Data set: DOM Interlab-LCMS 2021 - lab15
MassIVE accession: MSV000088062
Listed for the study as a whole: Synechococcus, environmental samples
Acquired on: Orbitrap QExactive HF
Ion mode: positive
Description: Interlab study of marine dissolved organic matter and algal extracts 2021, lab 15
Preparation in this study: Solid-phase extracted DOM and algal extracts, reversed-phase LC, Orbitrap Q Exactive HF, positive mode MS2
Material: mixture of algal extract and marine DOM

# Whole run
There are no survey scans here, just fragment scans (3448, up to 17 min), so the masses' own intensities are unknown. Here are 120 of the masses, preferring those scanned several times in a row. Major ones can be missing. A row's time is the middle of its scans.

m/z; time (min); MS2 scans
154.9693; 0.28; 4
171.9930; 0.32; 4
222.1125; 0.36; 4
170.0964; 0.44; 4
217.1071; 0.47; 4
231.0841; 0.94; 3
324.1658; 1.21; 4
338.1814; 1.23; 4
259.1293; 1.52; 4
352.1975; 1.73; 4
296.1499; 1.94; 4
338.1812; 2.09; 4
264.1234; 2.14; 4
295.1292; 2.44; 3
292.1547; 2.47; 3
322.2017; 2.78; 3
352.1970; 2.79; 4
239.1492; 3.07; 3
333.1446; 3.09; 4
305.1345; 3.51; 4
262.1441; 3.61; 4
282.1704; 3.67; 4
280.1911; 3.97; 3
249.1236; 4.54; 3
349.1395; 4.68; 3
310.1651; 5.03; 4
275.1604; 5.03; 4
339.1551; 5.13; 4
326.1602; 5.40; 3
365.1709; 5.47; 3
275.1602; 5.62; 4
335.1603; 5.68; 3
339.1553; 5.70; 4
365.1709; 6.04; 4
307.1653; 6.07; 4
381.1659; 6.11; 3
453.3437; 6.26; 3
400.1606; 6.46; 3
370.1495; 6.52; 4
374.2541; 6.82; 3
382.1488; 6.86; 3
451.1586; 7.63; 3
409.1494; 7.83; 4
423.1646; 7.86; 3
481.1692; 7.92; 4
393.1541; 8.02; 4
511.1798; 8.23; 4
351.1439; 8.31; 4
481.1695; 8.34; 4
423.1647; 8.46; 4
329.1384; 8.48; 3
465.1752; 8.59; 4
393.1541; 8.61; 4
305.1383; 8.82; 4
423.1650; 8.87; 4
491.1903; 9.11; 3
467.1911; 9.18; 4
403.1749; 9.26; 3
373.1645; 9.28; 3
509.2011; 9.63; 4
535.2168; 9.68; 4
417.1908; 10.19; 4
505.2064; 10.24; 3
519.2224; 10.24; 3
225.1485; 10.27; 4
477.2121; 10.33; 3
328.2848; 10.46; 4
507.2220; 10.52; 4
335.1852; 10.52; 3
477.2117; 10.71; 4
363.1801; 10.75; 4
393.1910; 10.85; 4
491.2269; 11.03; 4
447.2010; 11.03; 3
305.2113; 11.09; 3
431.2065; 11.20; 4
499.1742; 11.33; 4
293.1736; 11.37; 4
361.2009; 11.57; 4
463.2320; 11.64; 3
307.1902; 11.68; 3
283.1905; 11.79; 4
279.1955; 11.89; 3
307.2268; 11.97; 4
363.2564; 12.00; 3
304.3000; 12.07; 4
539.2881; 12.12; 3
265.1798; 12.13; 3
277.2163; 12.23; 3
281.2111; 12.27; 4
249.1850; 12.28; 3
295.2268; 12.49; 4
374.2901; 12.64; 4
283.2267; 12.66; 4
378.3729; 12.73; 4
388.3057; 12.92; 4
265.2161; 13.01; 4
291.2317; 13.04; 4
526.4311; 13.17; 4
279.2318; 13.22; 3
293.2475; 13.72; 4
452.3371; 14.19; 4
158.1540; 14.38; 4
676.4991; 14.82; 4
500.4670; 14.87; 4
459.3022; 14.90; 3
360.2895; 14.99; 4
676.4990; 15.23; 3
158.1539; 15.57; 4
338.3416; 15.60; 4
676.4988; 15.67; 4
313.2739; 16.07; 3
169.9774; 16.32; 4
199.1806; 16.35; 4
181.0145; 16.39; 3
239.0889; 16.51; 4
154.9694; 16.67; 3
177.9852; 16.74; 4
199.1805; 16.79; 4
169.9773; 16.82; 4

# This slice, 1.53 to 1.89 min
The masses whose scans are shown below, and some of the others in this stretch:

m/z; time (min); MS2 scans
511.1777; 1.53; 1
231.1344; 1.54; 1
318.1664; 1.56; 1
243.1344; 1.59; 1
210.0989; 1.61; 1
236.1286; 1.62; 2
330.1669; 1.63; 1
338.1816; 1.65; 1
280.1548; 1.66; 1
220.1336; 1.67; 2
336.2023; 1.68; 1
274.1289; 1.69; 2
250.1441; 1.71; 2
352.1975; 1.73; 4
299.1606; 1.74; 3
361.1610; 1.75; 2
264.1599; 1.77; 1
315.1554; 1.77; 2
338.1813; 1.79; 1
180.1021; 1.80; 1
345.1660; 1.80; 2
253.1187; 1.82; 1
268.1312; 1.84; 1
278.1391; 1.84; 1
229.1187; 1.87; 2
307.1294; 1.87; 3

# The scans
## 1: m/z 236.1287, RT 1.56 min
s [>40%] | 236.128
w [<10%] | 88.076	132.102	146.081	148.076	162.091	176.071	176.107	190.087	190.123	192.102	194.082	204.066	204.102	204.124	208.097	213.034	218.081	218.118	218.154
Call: The ion is C13H18NO3+. Confidence 1.00.
Peaks:
- m/z 236.128 C13H18NO3+ precursor
- m/z 218.118 C13H16NO2+ loss of H2O
- m/z 208.097 C11H14NO3+ loss of C2H4
- m/z 204.102 C12H14NO2+ loss of CH4O
- m/z 194.082 C10H12NO3+ loss of C3H6
- m/z 192.102 C11H14NO2+ loss of C2H4O
- m/z 190.123 C12H16NO+ loss of CH2O2
- m/z 190.087 C11H12NO2+ loss of C2H6O
- m/z 176.107 C11H14NO+ loss of C2H4O2
- m/z 176.071 C10H10NO2+ loss of C3H8O
- m/z 162.091 C10H12NO+ loss of C3H6O2
- m/z 148.076 C9H10NO+ loss of C4H8O2
- m/z 146.081 C6H12NO3+ loss of C7H6
- m/z 132.102 C6H14NO2+
- m/z 88.076 C4H10NO+

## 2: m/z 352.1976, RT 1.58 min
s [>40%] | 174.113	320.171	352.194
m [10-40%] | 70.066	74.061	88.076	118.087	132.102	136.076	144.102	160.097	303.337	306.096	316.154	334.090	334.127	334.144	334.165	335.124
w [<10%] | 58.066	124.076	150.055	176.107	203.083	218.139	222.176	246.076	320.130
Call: Tentative composition C15H30NO8+. A better scan would help confirm this. Confidence 0.73.
Peaks:
- m/z 352.194 C15H30NO8+ precursor
- m/z 320.171 C14H26NO7+ loss of CH4O
- m/z 218.139 C10H20NO4+
- m/z 176.107 C11H14NO+
- m/z 174.113 C8H16NO3+
- m/z 160.097 C7H14NO3+
- m/z 150.055 C8H8NO2+
- m/z 144.102 C7H14NO2+
- m/z 136.076 C8H10NO+
- m/z 132.102 C6H14NO2+
- m/z 124.076 C7H10NO+
- m/z 118.087 C5H12NO2+
- m/z 88.076 C4H10NO+
- m/z 74.061 C3H8NO+
- m/z 70.066 C4H8N+
- m/z 58.066 C3H8N+

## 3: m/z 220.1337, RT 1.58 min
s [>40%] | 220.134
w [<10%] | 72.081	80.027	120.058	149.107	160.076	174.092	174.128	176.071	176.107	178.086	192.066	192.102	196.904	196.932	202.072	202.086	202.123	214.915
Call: The ion is C13H18NO2+. Confidence 0.92.
Peaks:
- m/z 220.134 C13H18NO2+ precursor
- m/z 202.123 C13H16NO+ loss of H2O
- m/z 192.102 C11H14NO2+ loss of C2H4
- m/z 178.086 C10H12NO2+ loss of C3H6
- m/z 176.107 C11H14NO+ loss of C2H4O
- m/z 176.071 C10H10NO2+ loss of C3H8
- m/z 174.128 C12H16N+ loss of CH2O2
- m/z 174.092 C11H12NO+ loss of C2H6O
- m/z 160.076 C10H10NO+ loss of C3H8O
- m/z 120.058 C8H8O+•
- m/z 72.081 C4H10N+

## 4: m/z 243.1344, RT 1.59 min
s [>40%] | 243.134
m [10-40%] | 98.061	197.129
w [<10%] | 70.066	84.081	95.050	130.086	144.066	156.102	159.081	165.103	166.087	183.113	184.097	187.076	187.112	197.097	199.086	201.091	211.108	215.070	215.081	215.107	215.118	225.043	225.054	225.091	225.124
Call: Ion C11H19N2O4+, likely [M+H]+ of C11H18N2O4; structure open. Confidence 0.83.
Peaks:
- m/z 243.134 C11H19N2O4+ precursor
- m/z 225.124 C11H17N2O3+ loss of H2O
- m/z 211.108 C10H15N2O3+ loss of CH4O
- m/z 197.129 C10H17N2O2+ loss of CH2O2
- m/z 184.097 C9H14NO3+ loss of C2H5NO
- m/z 183.113 C9H15N2O2+ loss of C2H4O2
- m/z 165.103 C9H13N2O+ loss of C2H6O3
- m/z 144.066 C6H10NO3+ loss of C5H9NO
- m/z 130.086 C6H12NO2+
- m/z 98.061 C5H8NO+
- m/z 70.066 C4H8N+

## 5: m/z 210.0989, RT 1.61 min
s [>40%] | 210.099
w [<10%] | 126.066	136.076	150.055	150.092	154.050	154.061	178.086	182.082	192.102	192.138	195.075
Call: Ion C8H12N5O2+, likely [M+H]+ of C8H11N5O2; structure open. Confidence 0.94.
Peaks:
- m/z 210.099 C8H12N5O2+ precursor
- m/z 195.075 C7H9N5O2+•
- m/z 154.061 C6H8N3O2+ loss of C2H4N2
- m/z 126.066 C5H8N3O+ loss of C3H4N2O
Ranked candidates for C8H11N5O2 [M+H]+:
- 8-hydroxy-6-imino-1,3,9-trimethylpurin-2-one, Cn1c(=N)c2nc(O)n(C)c2n(C)c1=O 0.08
- 2-amino-6-methoxy-7,9-dimethylpurin-8-one, COc1nc(N)nc2c1n(C)c(=O)n2C 0.06
- 8-Aminocaffeine, Cn1c(=O)c2c(nc(N)n2C)n(C)c1=O 0.04
- Cn1c(=O)c2c(nc(O)n2C)n(C)c1=N (in silico) 0.03
- none of these 0.79

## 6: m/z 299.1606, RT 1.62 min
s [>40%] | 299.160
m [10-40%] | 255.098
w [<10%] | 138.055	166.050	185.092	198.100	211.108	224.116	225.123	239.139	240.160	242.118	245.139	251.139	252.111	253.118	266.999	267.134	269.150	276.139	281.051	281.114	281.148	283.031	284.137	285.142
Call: Ion C14H23N2O5+, likely [M+H]+ of C14H22N2O5; structure open. Confidence 0.96.
Peaks:
- m/z 299.160 C14H23N2O5+ precursor
- m/z 284.137 C13H20N2O5+•
- m/z 269.150 C13H21N2O4+ loss of CH2O
- m/z 267.134 C13H19N2O4+ loss of CH4O
- m/z 255.098 C11H15N2O5+ loss of C3H8
- m/z 253.118 C12H17N2O4+ loss of C2H6O
- m/z 252.111 C12H16N2O4+•
- m/z 251.139 C13H19N2O3+ loss of CH4O2
- m/z 245.139 C12H21O5+ loss of C2H2N2
- m/z 240.160 C13H22NO3+ loss of CHNO2
- m/z 239.139 C12H19N2O3+ loss of C2H4O2
- m/z 225.123 C11H17N2O3+ loss of C3H6O2
- m/z 224.116 C11H16N2O3+•
- m/z 211.108 C10H15N2O3+ loss of C4H8O2
- m/z 185.092 C8H13N2O3+
- m/z 166.050 C8H8NO3+
- m/z 138.055 C7H8NO2+

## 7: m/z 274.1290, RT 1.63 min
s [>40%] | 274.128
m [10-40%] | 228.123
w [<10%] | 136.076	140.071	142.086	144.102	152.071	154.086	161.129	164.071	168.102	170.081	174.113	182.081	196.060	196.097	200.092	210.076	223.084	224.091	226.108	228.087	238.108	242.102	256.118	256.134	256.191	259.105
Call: Ion C12H20NO6+, likely [M+H]+ of C12H19NO6; structure open. Confidence 0.97. Likely class: Carboxylic acids and derivatives.
Peaks:
- m/z 274.128 C12H20NO6+ precursor
- m/z 259.105 C11H17NO6+•
- m/z 256.118 C12H18NO5+ loss of H2O
- m/z 242.102 C11H16NO5+ loss of CH4O
- m/z 238.108 C12H16NO4+ loss of 2 H2O
- m/z 228.123 C11H18NO4+ loss of CH2O2
- m/z 228.087 C10H14NO5+ loss of C2H6O
- m/z 226.108 C11H16NO4+ loss of CH4O2
- m/z 223.084 C11H13NO4+•
- m/z 210.076 C10H12NO4+
- m/z 200.092 C9H14NO4+ loss of C3H6O2
- m/z 196.097 C10H14NO3+ loss of C2H6O3
- m/z 196.060 C9H10NO4+
- m/z 182.081 C9H12NO3+ loss of C3H8O3
- m/z 174.113 C8H16NO3+
- m/z 170.081 C8H12NO3+
- m/z 168.102 C9H14NO2+
- m/z 164.071 C9H10NO2+
- m/z 154.086 C8H12NO2+
- m/z 152.071 C8H10NO2+
- m/z 144.102 C7H14NO2+
- m/z 142.086 C7H12NO2+
- m/z 140.071 C7H10NO2+
- m/z 136.076 C8H10NO+

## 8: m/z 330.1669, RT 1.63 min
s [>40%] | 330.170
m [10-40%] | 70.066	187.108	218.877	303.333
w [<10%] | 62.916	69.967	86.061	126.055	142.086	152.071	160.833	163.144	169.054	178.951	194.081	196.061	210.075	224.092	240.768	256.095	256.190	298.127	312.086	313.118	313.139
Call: Fragments with one fitting formula: 163.144 C7H19N2O2+, 126.055 C6H8NO2+, 86.061 C4H8NO+, 70.066 C4H8N+. Possible markers: 70.066 (proline immonium).

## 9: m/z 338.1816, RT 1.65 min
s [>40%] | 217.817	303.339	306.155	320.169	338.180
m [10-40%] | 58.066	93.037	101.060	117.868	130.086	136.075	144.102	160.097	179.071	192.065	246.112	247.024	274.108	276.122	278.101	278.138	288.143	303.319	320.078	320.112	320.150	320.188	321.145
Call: Tentative composition C14H28NO8+. This spectrum alone may not be enough to confirm it.

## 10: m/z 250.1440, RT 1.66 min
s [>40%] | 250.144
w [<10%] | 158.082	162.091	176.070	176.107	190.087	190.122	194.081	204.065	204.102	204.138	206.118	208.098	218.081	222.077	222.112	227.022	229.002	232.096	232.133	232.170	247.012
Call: The ion is C14H20NO3+. Confidence 0.99.
Peaks:
- m/z 250.144 C14H20NO3+ precursor
- m/z 232.133 C14H18NO2+ loss of H2O
- m/z 222.112 C12H16NO3+ loss of C2H4
- m/z 208.098 C11H14NO3+ loss of C3H6
- m/z 206.118 C12H16NO2+ loss of C2H4O
- m/z 204.138 C13H18NO+ loss of CH2O2
- m/z 204.102 C12H14NO2+ loss of C2H6O
- m/z 194.081 C10H12NO3+ loss of C4H8
- m/z 190.122 C12H16NO+ loss of C2H4O2
- m/z 190.087 C11H12NO2+ loss of C3H8O
- m/z 176.107 C11H14NO+ loss of C3H6O2
- m/z 176.070 C10H10NO2+ loss of C4H10O
- m/z 162.091 C10H12NO+ loss of C4H8O2
- m/z 158.082 C7H12NO3+ loss of C7H8

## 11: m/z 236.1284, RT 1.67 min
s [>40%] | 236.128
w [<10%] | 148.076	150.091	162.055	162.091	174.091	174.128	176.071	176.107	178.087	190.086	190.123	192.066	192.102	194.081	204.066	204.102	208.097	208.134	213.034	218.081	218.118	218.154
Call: The ion is C13H18NO3+. Confidence 1.00.
Peaks:
- m/z 236.128 C13H18NO3+ precursor
- m/z 218.118 C13H16NO2+ loss of H2O
- m/z 208.134 C12H18NO2+ loss of CO
- m/z 208.097 C11H14NO3+ loss of C2H4
- m/z 204.102 C12H14NO2+ loss of CH4O
- m/z 194.081 C10H12NO3+ loss of C3H6
- m/z 192.102 C11H14NO2+ loss of C2H4O
- m/z 192.066 C10H10NO3+ loss of C3H8
- m/z 190.123 C12H16NO+ loss of CH2O2
- m/z 190.086 C11H12NO2+ loss of C2H6O
- m/z 178.087 C10H12NO2+ loss of C3H6O
- m/z 176.107 C11H14NO+ loss of C2H4O2
- m/z 176.071 C10H10NO2+ loss of C3H8O
- m/z 174.128 C12H16N+ loss of CH2O3
- m/z 174.091 C11H12NO+ loss of C2H6O2
- m/z 162.091 C10H12NO+ loss of C3H6O2
- m/z 162.055 C9H8NO2+ loss of C4H10O
- m/z 150.091 C9H12NO+ loss of C4H6O2
- m/z 148.076 C9H10NO+ loss of C4H8O2

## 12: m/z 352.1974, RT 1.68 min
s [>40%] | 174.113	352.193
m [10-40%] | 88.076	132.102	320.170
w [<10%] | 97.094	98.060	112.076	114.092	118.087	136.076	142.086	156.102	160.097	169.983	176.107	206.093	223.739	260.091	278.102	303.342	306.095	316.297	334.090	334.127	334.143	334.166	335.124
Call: Ion C15H30NO8+, likely [M+H]+ of C15H29NO8; structure open. Confidence 0.77.
Peaks:
- m/z 352.193 C15H30NO8+ precursor
- m/z 320.170 C14H26NO7+ loss of CH4O
- m/z 176.107 C11H14NO+
- m/z 174.113 C8H16NO3+
- m/z 160.097 C7H14NO3+
- m/z 156.102 C8H14NO2+
- m/z 136.076 C8H10NO+
- m/z 132.102 C6H14NO2+
- m/z 118.087 C5H12NO2+
- m/z 114.092 C6H12NO+
- m/z 112.076 C6H10NO+
- m/z 98.060 C5H8NO+
- m/z 88.076 C4H10NO+

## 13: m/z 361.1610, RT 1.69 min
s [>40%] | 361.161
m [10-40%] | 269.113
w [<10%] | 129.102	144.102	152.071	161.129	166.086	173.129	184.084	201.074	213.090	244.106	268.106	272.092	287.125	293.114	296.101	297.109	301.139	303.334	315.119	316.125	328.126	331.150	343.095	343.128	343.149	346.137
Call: Ion C15H25N2O8+, likely [M+H]+ of C15H24N2O8; structure open. Confidence 0.92.
Peaks:
- m/z 361.161 C15H25N2O8+ precursor
- m/z 346.137 C14H22N2O8+•
- m/z 331.150 C14H23N2O7+ loss of CH2O
- m/z 328.126 C14H20N2O7+•
- m/z 315.119 C13H19N2O7+ loss of C2H6O
- m/z 301.139 C13H21N2O6+ loss of C2H4O2
- m/z 297.109 C13H17N2O6+
- m/z 296.101 C13H16N2O6+•
- m/z 293.114 C14H17N2O5+
- m/z 287.125 C12H19N2O6+ loss of C3H6O2
- m/z 272.092 C15H14NO4+
- m/z 269.113 C12H17N2O5+ loss of C3H8O3
- m/z 268.106 C12H16N2O5+•
- m/z 244.106 C10H16N2O5+•
- m/z 173.129 C8H17N2O2+
- m/z 166.086 C9H12NO2+
- m/z 161.129 C7H17N2O2+
- m/z 152.071 C8H10NO2+
- m/z 144.102 C7H14NO2+
- m/z 129.102 C6H13N2O+

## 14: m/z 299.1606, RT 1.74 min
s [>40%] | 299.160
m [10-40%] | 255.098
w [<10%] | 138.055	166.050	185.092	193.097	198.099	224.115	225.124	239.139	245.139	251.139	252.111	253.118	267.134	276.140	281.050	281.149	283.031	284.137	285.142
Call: Ion C14H23N2O5+, likely [M+H]+ of C14H22N2O5; structure open. Confidence 0.97.
Peaks:
- m/z 299.160 C14H23N2O5+ precursor
- m/z 284.137 C13H20N2O5+•
- m/z 267.134 C13H19N2O4+ loss of CH4O
- m/z 255.098 C11H15N2O5+ loss of C3H8
- m/z 253.118 C12H17N2O4+ loss of C2H6O
- m/z 252.111 C12H16N2O4+•
- m/z 251.139 C13H19N2O3+ loss of CH4O2
- m/z 245.139 C12H21O5+ loss of C2H2N2
- m/z 239.139 C12H19N2O3+ loss of C2H4O2
- m/z 225.124 C11H17N2O3+ loss of C3H6O2
- m/z 224.115 C11H16N2O3+•
- m/z 193.097 C10H13N2O2+
- m/z 185.092 C8H13N2O3+
- m/z 166.050 C8H8NO3+
- m/z 138.055 C7H8NO2+

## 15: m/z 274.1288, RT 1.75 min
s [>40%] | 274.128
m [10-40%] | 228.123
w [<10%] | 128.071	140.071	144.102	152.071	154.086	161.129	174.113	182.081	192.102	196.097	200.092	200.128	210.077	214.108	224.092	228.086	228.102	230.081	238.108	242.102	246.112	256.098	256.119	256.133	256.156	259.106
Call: The ion is C12H20NO6+. Confidence 1.00.
Peaks:
- m/z 274.128 C12H20NO6+ precursor
- m/z 259.106 C11H17NO6+•
- m/z 256.119 C12H18NO5+ loss of H2O
- m/z 242.102 C11H16NO5+ loss of CH4O
- m/z 238.108 C12H16NO4+ loss of 2 H2O
- m/z 228.123 C11H18NO4+ loss of CH2O2
- m/z 228.086 C10H14NO5+ loss of C2H6O
- m/z 224.092 C11H14NO4+
- m/z 214.108 C10H16NO4+ loss of C2H4O2
- m/z 210.077 C10H12NO4+
- m/z 200.128 C10H18NO3+ loss of C2H2O3
- m/z 200.092 C9H14NO4+ loss of C3H6O2
- m/z 196.097 C10H14NO3+ loss of C2H6O3
- m/z 192.102 C11H14NO2+
- m/z 182.081 C9H12NO3+ loss of C3H8O3
- m/z 174.113 C8H16NO3+
- m/z 154.086 C8H12NO2+
- m/z 152.071 C8H10NO2+
- m/z 144.102 C7H14NO2+
- m/z 140.071 C7H10NO2+
- m/z 128.071 C6H10NO2+

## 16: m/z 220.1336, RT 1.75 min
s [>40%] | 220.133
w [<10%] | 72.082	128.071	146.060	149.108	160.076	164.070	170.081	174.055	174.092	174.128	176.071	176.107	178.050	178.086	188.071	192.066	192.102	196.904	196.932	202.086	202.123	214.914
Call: Ion C13H18NO2+, likely [M+H]+ of C13H17NO2; structure open. Confidence 0.71.
Peaks:
- m/z 220.133 C13H18NO2+ precursor
- m/z 202.123 C13H16NO+ loss of H2O
- m/z 192.102 C11H14NO2+ loss of C2H4
- m/z 178.086 C10H12NO2+ loss of C3H6
- m/z 176.107 C11H14NO+ loss of C2H4O
- m/z 176.071 C10H10NO2+ loss of C3H8
- m/z 174.128 C12H16N+ loss of CH2O2
- m/z 174.092 C11H12NO+ loss of C2H6O
- m/z 164.070 C9H10NO2+ loss of C4H8
- m/z 160.076 C10H10NO+ loss of C3H8O
- m/z 146.060 C9H8NO+ loss of C4H10O
- m/z 128.071 C6H10NO2+ loss of C7H8
- m/z 72.082 C4H10N+

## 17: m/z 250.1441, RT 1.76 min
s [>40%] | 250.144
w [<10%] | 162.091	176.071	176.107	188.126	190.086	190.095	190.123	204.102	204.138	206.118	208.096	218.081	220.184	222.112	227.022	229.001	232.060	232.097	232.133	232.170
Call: The ion is C14H20NO3+. Confidence 0.99.
Peaks:
- m/z 250.144 C14H20NO3+ precursor
- m/z 232.133 C14H18NO2+ loss of H2O
- m/z 222.112 C12H16NO3+ loss of C2H4
- m/z 208.096 C11H14NO3+ loss of C3H6
- m/z 206.118 C12H16NO2+ loss of C2H4O
- m/z 204.138 C13H18NO+ loss of CH2O2
- m/z 204.102 C12H14NO2+ loss of C2H6O
- m/z 190.123 C12H16NO+ loss of C2H4O2
- m/z 190.086 C11H12NO2+ loss of C3H8O
- m/z 176.107 C11H14NO+ loss of C3H6O2
- m/z 176.071 C10H10NO2+ loss of C4H10O
- m/z 162.091 C10H12NO+ loss of C4H8O2

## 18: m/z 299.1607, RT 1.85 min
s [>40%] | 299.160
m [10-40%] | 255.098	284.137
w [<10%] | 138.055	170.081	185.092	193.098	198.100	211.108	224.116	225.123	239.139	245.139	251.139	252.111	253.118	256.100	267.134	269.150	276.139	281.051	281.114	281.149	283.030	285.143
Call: Ion C14H23N2O5+, likely [M+H]+ of C14H22N2O5; structure open. Confidence 0.98.
Peaks:
- m/z 299.160 C14H23N2O5+ precursor
- m/z 284.137 C13H20N2O5+•
- m/z 269.150 C13H21N2O4+ loss of CH2O
- m/z 267.134 C13H19N2O4+ loss of CH4O
- m/z 255.098 C11H15N2O5+ loss of C3H8
- m/z 253.118 C12H17N2O4+ loss of C2H6O
- m/z 252.111 C12H16N2O4+•
- m/z 251.139 C13H19N2O3+ loss of CH4O2
- m/z 239.139 C12H19N2O3+ loss of C2H4O2
- m/z 225.123 C11H17N2O3+ loss of C3H6O2
- m/z 224.116 C11H16N2O3+•
- m/z 211.108 C10H15N2O3+ loss of C4H8O2
- m/z 193.098 C10H13N2O2+
- m/z 185.092 C8H13N2O3+
- m/z 138.055 C7H8NO2+

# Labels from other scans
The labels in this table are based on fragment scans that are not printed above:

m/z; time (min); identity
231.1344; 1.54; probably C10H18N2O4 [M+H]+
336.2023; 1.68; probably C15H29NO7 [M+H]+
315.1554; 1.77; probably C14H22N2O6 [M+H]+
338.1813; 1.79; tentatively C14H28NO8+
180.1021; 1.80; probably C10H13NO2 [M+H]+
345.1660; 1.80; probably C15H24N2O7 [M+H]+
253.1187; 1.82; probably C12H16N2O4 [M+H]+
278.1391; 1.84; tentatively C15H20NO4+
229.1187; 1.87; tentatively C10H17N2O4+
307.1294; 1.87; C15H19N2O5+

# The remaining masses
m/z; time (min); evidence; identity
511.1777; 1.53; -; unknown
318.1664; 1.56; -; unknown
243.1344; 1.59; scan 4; probably C11H18N2O4 [M+H]+
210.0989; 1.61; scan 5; probably C8H11N5O2 [M+H]+
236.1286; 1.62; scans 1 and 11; C13H18NO3+
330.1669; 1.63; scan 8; unknown
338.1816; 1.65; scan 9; tentatively C14H28NO8+
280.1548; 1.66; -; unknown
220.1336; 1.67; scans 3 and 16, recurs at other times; probably C13H17NO2 [M+H]+ (perhaps background, or a peak's tail)
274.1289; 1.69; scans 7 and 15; probably C12H19NO6 [M+H]+
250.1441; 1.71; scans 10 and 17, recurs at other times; C14H20NO3+ (perhaps background, or a peak's tail)
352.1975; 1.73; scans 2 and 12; probably C15H29NO8 [M+H]+
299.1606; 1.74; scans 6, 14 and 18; probably C14H22N2O5 [M+H]+
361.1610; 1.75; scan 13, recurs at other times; probably C15H24N2O8 [M+H]+ (perhaps background, or a peak's tail)
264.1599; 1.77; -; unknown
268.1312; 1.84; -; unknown